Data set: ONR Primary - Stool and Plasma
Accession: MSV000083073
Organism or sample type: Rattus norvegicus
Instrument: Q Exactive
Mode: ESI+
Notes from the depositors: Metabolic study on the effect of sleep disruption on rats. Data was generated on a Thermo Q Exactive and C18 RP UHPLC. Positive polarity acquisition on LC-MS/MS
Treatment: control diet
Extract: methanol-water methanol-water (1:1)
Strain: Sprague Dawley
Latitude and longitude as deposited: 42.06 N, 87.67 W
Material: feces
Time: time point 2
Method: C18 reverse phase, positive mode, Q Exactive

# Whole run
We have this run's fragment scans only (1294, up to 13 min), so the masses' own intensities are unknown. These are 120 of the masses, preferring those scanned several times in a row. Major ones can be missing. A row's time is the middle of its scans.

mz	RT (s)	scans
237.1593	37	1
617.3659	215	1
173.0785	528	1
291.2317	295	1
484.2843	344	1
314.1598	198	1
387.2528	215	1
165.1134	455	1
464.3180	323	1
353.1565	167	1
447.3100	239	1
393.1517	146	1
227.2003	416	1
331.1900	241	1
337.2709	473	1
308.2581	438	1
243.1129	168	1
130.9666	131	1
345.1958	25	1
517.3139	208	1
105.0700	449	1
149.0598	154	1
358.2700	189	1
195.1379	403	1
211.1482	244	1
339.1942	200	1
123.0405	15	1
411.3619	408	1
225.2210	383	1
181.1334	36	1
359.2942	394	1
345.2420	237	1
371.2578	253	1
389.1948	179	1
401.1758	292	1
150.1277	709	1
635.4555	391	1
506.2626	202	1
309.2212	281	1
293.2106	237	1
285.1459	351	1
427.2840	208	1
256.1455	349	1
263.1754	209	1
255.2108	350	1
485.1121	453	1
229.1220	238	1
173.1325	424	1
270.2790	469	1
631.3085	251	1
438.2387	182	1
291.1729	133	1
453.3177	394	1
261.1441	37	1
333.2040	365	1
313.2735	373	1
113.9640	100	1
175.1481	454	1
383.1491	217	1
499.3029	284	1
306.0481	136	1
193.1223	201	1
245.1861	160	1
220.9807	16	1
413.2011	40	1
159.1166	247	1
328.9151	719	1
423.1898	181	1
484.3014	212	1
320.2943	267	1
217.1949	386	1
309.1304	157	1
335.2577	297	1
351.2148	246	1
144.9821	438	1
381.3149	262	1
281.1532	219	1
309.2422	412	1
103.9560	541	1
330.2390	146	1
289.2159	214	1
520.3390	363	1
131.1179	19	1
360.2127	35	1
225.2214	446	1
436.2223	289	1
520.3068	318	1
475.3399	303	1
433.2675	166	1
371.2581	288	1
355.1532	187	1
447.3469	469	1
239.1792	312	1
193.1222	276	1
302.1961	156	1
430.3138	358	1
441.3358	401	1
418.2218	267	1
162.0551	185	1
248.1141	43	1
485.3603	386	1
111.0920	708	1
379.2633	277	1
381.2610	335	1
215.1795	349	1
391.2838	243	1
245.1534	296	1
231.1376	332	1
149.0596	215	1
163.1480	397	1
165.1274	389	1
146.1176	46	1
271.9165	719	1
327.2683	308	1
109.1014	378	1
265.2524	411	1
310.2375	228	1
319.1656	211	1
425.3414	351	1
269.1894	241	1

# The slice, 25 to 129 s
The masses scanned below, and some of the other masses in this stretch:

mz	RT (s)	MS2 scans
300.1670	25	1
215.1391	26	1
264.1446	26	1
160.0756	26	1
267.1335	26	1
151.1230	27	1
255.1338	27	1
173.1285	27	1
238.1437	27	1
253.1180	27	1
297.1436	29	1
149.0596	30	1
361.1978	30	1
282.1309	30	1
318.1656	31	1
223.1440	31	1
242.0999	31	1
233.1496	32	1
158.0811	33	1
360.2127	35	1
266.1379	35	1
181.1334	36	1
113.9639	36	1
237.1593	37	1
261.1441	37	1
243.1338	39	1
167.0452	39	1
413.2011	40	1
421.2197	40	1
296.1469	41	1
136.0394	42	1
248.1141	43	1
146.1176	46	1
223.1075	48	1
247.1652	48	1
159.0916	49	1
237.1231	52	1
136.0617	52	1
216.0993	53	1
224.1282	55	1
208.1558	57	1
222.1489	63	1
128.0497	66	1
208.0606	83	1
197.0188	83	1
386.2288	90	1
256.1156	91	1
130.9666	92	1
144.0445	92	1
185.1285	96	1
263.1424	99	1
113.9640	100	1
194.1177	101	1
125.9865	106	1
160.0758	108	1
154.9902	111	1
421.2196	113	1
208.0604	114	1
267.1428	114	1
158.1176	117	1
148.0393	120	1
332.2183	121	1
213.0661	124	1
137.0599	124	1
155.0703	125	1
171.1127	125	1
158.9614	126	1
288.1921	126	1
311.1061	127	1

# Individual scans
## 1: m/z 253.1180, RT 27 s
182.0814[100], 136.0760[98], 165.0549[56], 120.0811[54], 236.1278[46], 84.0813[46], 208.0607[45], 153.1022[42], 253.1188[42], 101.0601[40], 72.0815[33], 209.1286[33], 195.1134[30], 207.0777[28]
C12H17N2O4+; most likely C12H16N2O4 as [M+H]+. No structure assigned.
Peak formulas, by exact mass:
- m/z 253.1188 precursor
- m/z 209.1286 C11H17N2O2+ (CO2 lost)
- m/z 208.0607 C10H10NO4+ (C2H7N lost)
- m/z 207.0777 C10H11N2O3+ (C2H6O lost)
- m/z 195.1134 C10H15N2O2+ (C2H2O2 lost)
- m/z 182.0814 C9H12NO3+ (C3H5NO lost)
- m/z 165.0549 C9H9O3+ (C3H8N2O lost)
- m/z 153.1022 C8H13N2O+
- m/z 136.0760 C8H10NO+
- m/z 120.0811 C8H10N+
- m/z 101.0601 C5H9O2+
- m/z 84.0813 C5H10N+
- m/z 72.0815 C4H10N+

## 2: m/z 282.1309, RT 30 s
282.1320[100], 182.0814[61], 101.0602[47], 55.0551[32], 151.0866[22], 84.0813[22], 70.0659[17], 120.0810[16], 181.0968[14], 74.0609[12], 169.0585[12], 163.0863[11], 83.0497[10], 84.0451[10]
Ion formula C12H21NNaO5+; adduct and structure open. Class: Carboxylic acids and derivatives. This ion alone may not settle the call.
Peak formulas, by exact mass:
- m/z 282.1320 precursor
- m/z 182.0814 C9H12NO3+
- m/z 120.0810 C8H10N+
- m/z 101.0602 C5H9O2+
- m/z 84.0813 C5H10N+
- m/z 84.0451 C4H6NO+
- m/z 83.0497 C5H7O+
- m/z 74.0609 C3H8NO+
- m/z 70.0659 C4H8N+
- m/z 55.0551 C4H7+

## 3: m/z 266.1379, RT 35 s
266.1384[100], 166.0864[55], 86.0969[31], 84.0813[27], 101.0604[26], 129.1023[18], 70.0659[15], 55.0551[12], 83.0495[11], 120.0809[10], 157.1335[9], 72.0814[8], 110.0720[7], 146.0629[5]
Ion formula C14H20NO4+; adduct and structure open.
Peak formulas, by exact mass:
- m/z 266.1384 precursor
- m/z 166.0864 C9H12NO2+
- m/z 120.0809 C8H10N+
- m/z 101.0604 C5H9O2+
- m/z 86.0969 C5H12N+
- m/z 84.0813 C5H10N+
- m/z 83.0495 C5H7O+
- m/z 72.0814 C4H10N+
- m/z 70.0659 C4H8N+
- m/z 55.0551 C4H7+

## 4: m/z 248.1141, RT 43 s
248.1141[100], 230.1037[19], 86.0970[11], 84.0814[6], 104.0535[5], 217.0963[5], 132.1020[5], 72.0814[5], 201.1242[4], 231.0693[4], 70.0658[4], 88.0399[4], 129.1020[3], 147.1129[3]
Formula only (level 4): C11H13N5O2, [M+H]+.
Peak formulas, by exact mass:
- m/z 248.1141 precursor
- m/z 230.1037 C11H12N5O+ (H2O lost)
- m/z 217.0963 C10H11N5O+•
- m/z 88.0399 C3H6NO2+
- m/z 84.0814 C5H10N+
- m/z 72.0814 C4H10N+
- m/z 70.0658 C4H8N+

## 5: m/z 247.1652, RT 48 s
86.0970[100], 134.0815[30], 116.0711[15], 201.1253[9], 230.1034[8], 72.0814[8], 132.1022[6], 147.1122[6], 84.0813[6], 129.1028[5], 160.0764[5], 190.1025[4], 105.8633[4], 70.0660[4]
C11H23N2O4+; most likely C11H22N2O4 as [M+H]+. No structure assigned. Class: Carboxylic acids and derivatives.
Peak formulas, by exact mass:
- m/z 134.0815 C5H12NO3+
- m/z 132.1022 C6H14NO2+
- m/z 129.1028 C6H13N2O+
- m/z 116.0711 C5H10NO2+
- m/z 86.0970 C5H12N+
- m/z 84.0813 C5H10N+
- m/z 72.0814 C4H10N+
- m/z 70.0660 C4H8N+

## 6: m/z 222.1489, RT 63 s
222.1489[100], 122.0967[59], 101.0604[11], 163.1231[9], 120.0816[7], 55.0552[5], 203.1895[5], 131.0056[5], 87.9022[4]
Ion formula C13H20NO2+; adduct and structure open.
Peak formulas, by exact mass:
- m/z 222.1489 precursor
- m/z 122.0967 C8H12N+
- m/z 120.0816 C8H10N+
- m/z 101.0604 C5H9O2+
- m/z 55.0552 C4H7+

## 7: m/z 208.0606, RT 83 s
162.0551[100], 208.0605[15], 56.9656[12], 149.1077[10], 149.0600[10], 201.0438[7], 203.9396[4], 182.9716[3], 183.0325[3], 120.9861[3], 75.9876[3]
C10H10NO4+; most likely C10H9NO4 as [M+H]+. No structure assigned.
Peak formulas, by exact mass:
- m/z 208.0605 precursor
- m/z 162.0551 C9H8NO2+ (CH2O2 lost)
- m/z 149.0600 C9H9O2+ (CHNO2 lost)
Ranked candidates for C10H9NO4 [M+H]+:
- JS-1, O=C(O)C1Cc2cc(O)c(O)cc2C=N1 0.07
- O=C1NC(C(=O)O)Cc2ccc(O)cc21 0.06
- 2-(5,6-dihydroxy-1H-indol-3-yl)acetic acid, O=C(O)Cc1c[nH]c2cc(O)c(O)cc12 0.03
- something else 0.84

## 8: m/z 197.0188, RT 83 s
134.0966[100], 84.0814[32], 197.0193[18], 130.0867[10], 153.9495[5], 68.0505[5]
No confident match or formula.

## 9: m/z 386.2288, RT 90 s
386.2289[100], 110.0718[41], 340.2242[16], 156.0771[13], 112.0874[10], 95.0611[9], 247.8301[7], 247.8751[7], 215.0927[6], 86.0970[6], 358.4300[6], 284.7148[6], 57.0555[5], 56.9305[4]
Tentative composition C18H32N3O6+. Class: Carboxylic acids and derivatives.
Peak formulas, by exact mass:
- m/z 386.2289 precursor
- m/z 340.2242 C17H30N3O4+ (CH2O2 lost)
- m/z 215.0927 C10H15O5+
- m/z 156.0771 C6H10N3O2+
- m/z 112.0874 C5H10N3+
- m/z 110.0718 C5H8N3+
- m/z 95.0611 C5H7N2+
- m/z 86.0970 C5H12N+

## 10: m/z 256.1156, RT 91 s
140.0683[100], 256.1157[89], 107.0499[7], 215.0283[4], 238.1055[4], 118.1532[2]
Tentative composition C10H19NNaO5+. This scan alone may not settle the call.
Peak formulas, by exact mass:
- m/z 256.1157 precursor
- m/z 140.0683 C5H11NNaO2+
- m/z 107.0499 C7H7O+

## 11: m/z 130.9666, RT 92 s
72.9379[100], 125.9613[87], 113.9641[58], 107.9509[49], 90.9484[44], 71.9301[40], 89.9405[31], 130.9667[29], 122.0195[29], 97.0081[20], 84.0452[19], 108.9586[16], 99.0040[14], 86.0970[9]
Likely inorganic or metal-containing ion.

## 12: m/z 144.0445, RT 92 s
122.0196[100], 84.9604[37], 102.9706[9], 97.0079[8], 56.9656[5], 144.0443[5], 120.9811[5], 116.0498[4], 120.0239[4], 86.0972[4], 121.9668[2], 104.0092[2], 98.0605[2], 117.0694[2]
Tentative composition C9H6NO+. This scan alone may not settle the call. Much of the strong signal is not assigned to this ion.

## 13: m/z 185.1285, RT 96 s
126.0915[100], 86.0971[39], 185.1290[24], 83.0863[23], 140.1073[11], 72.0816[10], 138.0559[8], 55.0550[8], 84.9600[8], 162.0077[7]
C9H17N2O2+; most likely C9H16N2O2 as [M+H]+. No structure assigned.
Peak formulas, by exact mass:
- m/z 185.1290 precursor
- m/z 140.1073 C8H14NO+ (CH3NO lost)
- m/z 126.0915 C7H12NO+ (C2H5NO lost)
- m/z 86.0971 C5H12N+ (C4H5NO2 lost)
- m/z 83.0863 C6H11+
- m/z 72.0816 C4H10N+
- m/z 55.0550 C4H7+

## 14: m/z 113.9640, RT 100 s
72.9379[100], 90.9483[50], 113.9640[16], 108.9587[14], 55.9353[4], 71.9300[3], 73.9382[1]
Likely iron adduct ion: FeC2H4NO+.

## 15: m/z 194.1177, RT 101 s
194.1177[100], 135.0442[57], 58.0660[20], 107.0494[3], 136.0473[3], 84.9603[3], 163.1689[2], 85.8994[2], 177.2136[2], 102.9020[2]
[M]+ of C11H16NO2; best candidate, uncertain: (4-carboxyphenyl)methyl-trimethylazanium, C[N+](C)(C)Cc1ccc(C(=O)O)cc1.
Peak formulas, by exact mass:
- m/z 194.1177 precursor
- m/z 135.0442 C8H7O2+ (C3H9N lost)
- m/z 107.0494 C7H7O+ (C4H9NO lost)
- m/z 58.0660 C3H8N+
Ranked candidates for C11H16NO2 [M]+:
- (4-carboxyphenyl)methyl-trimethylazanium, C[N+](C)(C)Cc1ccc(C(=O)O)cc1 0.57
- (3-carboxyphenyl)methyl-trimethylazanium, C[N+](C)(C)Cc1cccc(C(=O)O)c1 0.06
- something else 0.37

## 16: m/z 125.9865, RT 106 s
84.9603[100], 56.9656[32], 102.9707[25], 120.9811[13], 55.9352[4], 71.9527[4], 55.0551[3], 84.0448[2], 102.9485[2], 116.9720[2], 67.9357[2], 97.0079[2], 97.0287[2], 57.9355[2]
Likely calcium adduct ion: CaC3H4NO2+.

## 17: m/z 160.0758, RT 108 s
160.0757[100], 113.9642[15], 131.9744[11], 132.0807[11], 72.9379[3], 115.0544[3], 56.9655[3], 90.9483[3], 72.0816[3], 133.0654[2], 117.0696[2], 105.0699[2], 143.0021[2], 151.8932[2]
Ion formula C10H10NO+; adduct and structure open.

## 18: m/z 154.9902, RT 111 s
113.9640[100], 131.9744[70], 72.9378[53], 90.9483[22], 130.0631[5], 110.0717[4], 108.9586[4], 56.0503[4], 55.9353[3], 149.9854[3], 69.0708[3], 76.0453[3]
Likely inorganic or metal-containing ion.

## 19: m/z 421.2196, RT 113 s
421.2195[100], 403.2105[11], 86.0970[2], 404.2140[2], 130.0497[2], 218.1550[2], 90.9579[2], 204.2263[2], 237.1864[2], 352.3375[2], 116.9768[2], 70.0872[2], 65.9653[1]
Neutral losses: H2O to 403.2105. By mass alone: 86.0970 C5H12N+.

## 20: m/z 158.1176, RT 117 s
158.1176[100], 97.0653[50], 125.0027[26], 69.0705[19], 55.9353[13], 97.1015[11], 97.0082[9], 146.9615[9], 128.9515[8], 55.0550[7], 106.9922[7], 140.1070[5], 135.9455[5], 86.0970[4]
Ion formula C8H16NO2+; adduct and structure open. This scan alone may not settle the call.
Peak formulas, by exact mass:
- m/z 158.1176 precursor
- m/z 140.1070 C8H14NO+ (H2O lost)
- m/z 97.1015 C7H13+ (CH3NO2 lost)
- m/z 97.0653 C6H9O+ (C2H7NO lost)
- m/z 86.0970 C5H12N+ (C3H4O2 lost)
- m/z 69.0705 C5H9+ (C3H7NO2 lost)
- m/z 55.0550 C4H7+

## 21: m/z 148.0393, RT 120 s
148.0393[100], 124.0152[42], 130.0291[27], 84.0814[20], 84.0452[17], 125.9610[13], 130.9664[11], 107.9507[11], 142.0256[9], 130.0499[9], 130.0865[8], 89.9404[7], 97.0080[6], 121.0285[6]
Ion formula C8H6NO2+; adduct and structure open.

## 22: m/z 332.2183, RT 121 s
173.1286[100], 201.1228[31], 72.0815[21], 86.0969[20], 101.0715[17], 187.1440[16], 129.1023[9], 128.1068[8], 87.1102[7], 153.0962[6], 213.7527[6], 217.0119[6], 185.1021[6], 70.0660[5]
C15H30N3O5+; most likely C15H29N3O5 as [M+H]+. No structure assigned.
Peak formulas, by exact mass:
- m/z 187.1440 C9H19N2O2+
- m/z 173.1286 C8H17N2O2+
- m/z 129.1023 C6H13N2O+
- m/z 128.1068 C7H14NO+
- m/z 101.0715 C4H9N2O+
- m/z 86.0969 C5H12N+
- m/z 72.0815 C4H10N+
- m/z 70.0660 C4H8N+
Ranked candidates for C15H29N3O5 [M+H]+:
- Thr-Val-Leu, CC(C)CC(NC(=O)C(NC(=O)C(N)C(C)O)C(C)C)C(=O)O 0.21
- Thr-Val-Ile, CCC(C)C(NC(=O)C(NC(=O)C(N)C(C)O)C(C)C)C(=O)O 0.09
- something else 0.70

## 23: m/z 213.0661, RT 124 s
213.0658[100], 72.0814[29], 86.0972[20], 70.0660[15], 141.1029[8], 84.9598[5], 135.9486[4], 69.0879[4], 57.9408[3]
By mass alone: 72.0814 C4H10N+.

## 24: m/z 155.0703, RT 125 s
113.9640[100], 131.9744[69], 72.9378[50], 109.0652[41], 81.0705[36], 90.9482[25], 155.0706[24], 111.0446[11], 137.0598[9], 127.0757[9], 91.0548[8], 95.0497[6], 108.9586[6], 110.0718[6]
Ion formula C8H11O3+; adduct and structure open. Much of the strong signal is not assigned to this ion.

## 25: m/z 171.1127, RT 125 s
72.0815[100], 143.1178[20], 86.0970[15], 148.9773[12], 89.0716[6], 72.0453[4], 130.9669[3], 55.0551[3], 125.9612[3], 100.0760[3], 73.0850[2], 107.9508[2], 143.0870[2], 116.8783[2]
C8H15N2O2+; most likely C8H14N2O2 as [M+H]+. No structure assigned.
Peak formulas, by exact mass:
- m/z 143.1178 C7H15N2O+ (CO lost)
- m/z 89.0716 C3H9N2O+ (C5H6O lost)
- m/z 86.0970 C5H12N+ (C3H3NO2 lost)
- m/z 72.0815 C4H10N+ (C4H5NO2 lost)
Ranked candidates for C8H14N2O2 [M+H]+:
- 2-methyl-5-propan-2-yl-2,5-dihydropyrazine-3,6-diol, CC1N=C(O)C(C(C)C)N=C1O 0.10
- 3-(2-methylpropyl)piperazine-2,5-dione, CC(C)CC1NC(=O)CNC1=O 0.04
- something else 0.86

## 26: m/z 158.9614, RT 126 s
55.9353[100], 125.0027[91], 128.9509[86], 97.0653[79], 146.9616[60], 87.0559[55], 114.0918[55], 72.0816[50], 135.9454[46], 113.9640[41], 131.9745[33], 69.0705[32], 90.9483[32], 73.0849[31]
Likely salt cluster ion.

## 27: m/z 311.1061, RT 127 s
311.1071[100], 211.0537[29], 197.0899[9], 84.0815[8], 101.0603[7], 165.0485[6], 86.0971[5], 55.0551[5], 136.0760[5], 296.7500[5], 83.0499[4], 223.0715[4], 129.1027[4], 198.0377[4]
Neutral losses: C6H10O4 to 165.0485. By mass alone: 136.0760 C8H10NO+, 129.1027 C6H13N2O+, 101.0603 C5H9O2+, 86.0971 C5H12N+, 84.0815 C5H10N+, 83.0499 C5H7O+.

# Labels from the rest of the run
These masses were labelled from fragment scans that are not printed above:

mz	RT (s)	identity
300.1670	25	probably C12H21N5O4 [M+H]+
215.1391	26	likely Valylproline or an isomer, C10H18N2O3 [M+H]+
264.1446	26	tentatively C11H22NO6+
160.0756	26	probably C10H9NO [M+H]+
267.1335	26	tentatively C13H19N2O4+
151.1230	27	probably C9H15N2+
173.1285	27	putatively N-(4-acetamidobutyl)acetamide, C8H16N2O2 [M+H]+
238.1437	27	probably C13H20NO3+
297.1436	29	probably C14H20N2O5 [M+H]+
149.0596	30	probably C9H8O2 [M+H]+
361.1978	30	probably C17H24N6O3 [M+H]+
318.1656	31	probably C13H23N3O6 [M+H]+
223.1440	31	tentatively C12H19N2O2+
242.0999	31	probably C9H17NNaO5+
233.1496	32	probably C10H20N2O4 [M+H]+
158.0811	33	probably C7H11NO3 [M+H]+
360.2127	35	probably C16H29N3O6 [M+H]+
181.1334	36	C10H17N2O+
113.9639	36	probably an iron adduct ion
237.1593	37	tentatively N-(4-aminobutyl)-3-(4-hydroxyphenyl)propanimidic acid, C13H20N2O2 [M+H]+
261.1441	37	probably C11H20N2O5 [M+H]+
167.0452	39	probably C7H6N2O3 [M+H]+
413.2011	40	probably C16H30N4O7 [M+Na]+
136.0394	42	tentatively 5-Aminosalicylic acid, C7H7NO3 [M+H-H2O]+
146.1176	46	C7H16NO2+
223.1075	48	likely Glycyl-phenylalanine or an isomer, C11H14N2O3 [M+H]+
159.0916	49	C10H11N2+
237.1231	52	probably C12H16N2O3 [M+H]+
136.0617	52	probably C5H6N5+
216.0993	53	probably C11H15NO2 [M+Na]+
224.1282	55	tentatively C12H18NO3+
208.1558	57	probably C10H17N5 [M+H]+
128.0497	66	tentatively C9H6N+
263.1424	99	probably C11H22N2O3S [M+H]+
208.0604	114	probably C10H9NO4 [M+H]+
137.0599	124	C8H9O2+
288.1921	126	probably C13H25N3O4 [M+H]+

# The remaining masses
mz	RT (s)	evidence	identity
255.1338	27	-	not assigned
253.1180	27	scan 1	probably C12H16N2O4 [M+H]+
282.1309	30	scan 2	probably C12H21NNaO5+
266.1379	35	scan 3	C14H20NO4+
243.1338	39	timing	probably [M+H-H2O]+ of the molecule that gives 261.1441 (C11H20N2O5)
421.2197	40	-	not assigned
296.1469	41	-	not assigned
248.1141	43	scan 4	probably C11H13N5O2 [M+H]+
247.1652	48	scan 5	probably C11H22N2O4 [M+H]+
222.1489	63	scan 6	C13H20NO2+
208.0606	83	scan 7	probably C10H9NO4 [M+H]+
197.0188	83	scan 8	not assigned
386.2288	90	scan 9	tentatively C18H32N3O6+
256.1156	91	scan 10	tentatively C10H19NNaO5+
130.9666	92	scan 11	probably an inorganic or metal-containing ion
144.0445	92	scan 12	tentatively C9H6NO+ (the spectrum may be mixed)
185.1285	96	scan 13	probably C9H16N2O2 [M+H]+
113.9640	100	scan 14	probably an iron adduct ion
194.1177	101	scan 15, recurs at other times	tentatively (4-carboxyphenyl)methyl-trimethylazanium, C11H16NO2 [M]+, usually a lab contaminant (perhaps background, or a peak's tail)
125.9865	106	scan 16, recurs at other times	probably a calcium adduct ion (perhaps background, or a peak's tail)
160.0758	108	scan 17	probably C10H10NO+
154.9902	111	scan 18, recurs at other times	probably an inorganic or metal-containing ion (perhaps background, or a peak's tail)
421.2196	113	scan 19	not assigned
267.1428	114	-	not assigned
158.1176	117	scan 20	probably C8H16NO2+
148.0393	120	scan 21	probably C8H6NO2+
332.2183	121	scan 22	probably C15H29N3O5 [M+H]+
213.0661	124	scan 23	not assigned
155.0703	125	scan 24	probably C8H11O3+ (the spectrum may be mixed)
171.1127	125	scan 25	probably C8H14N2O2 [M+H]+
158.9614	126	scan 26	probably a salt cluster ion
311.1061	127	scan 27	not assigned

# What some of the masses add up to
- At 37 s, 2 masses probably come from one molecule, C11H20N2O5: 261.1441 [M+H]+ and 243.1338 [M+H-H2O]+.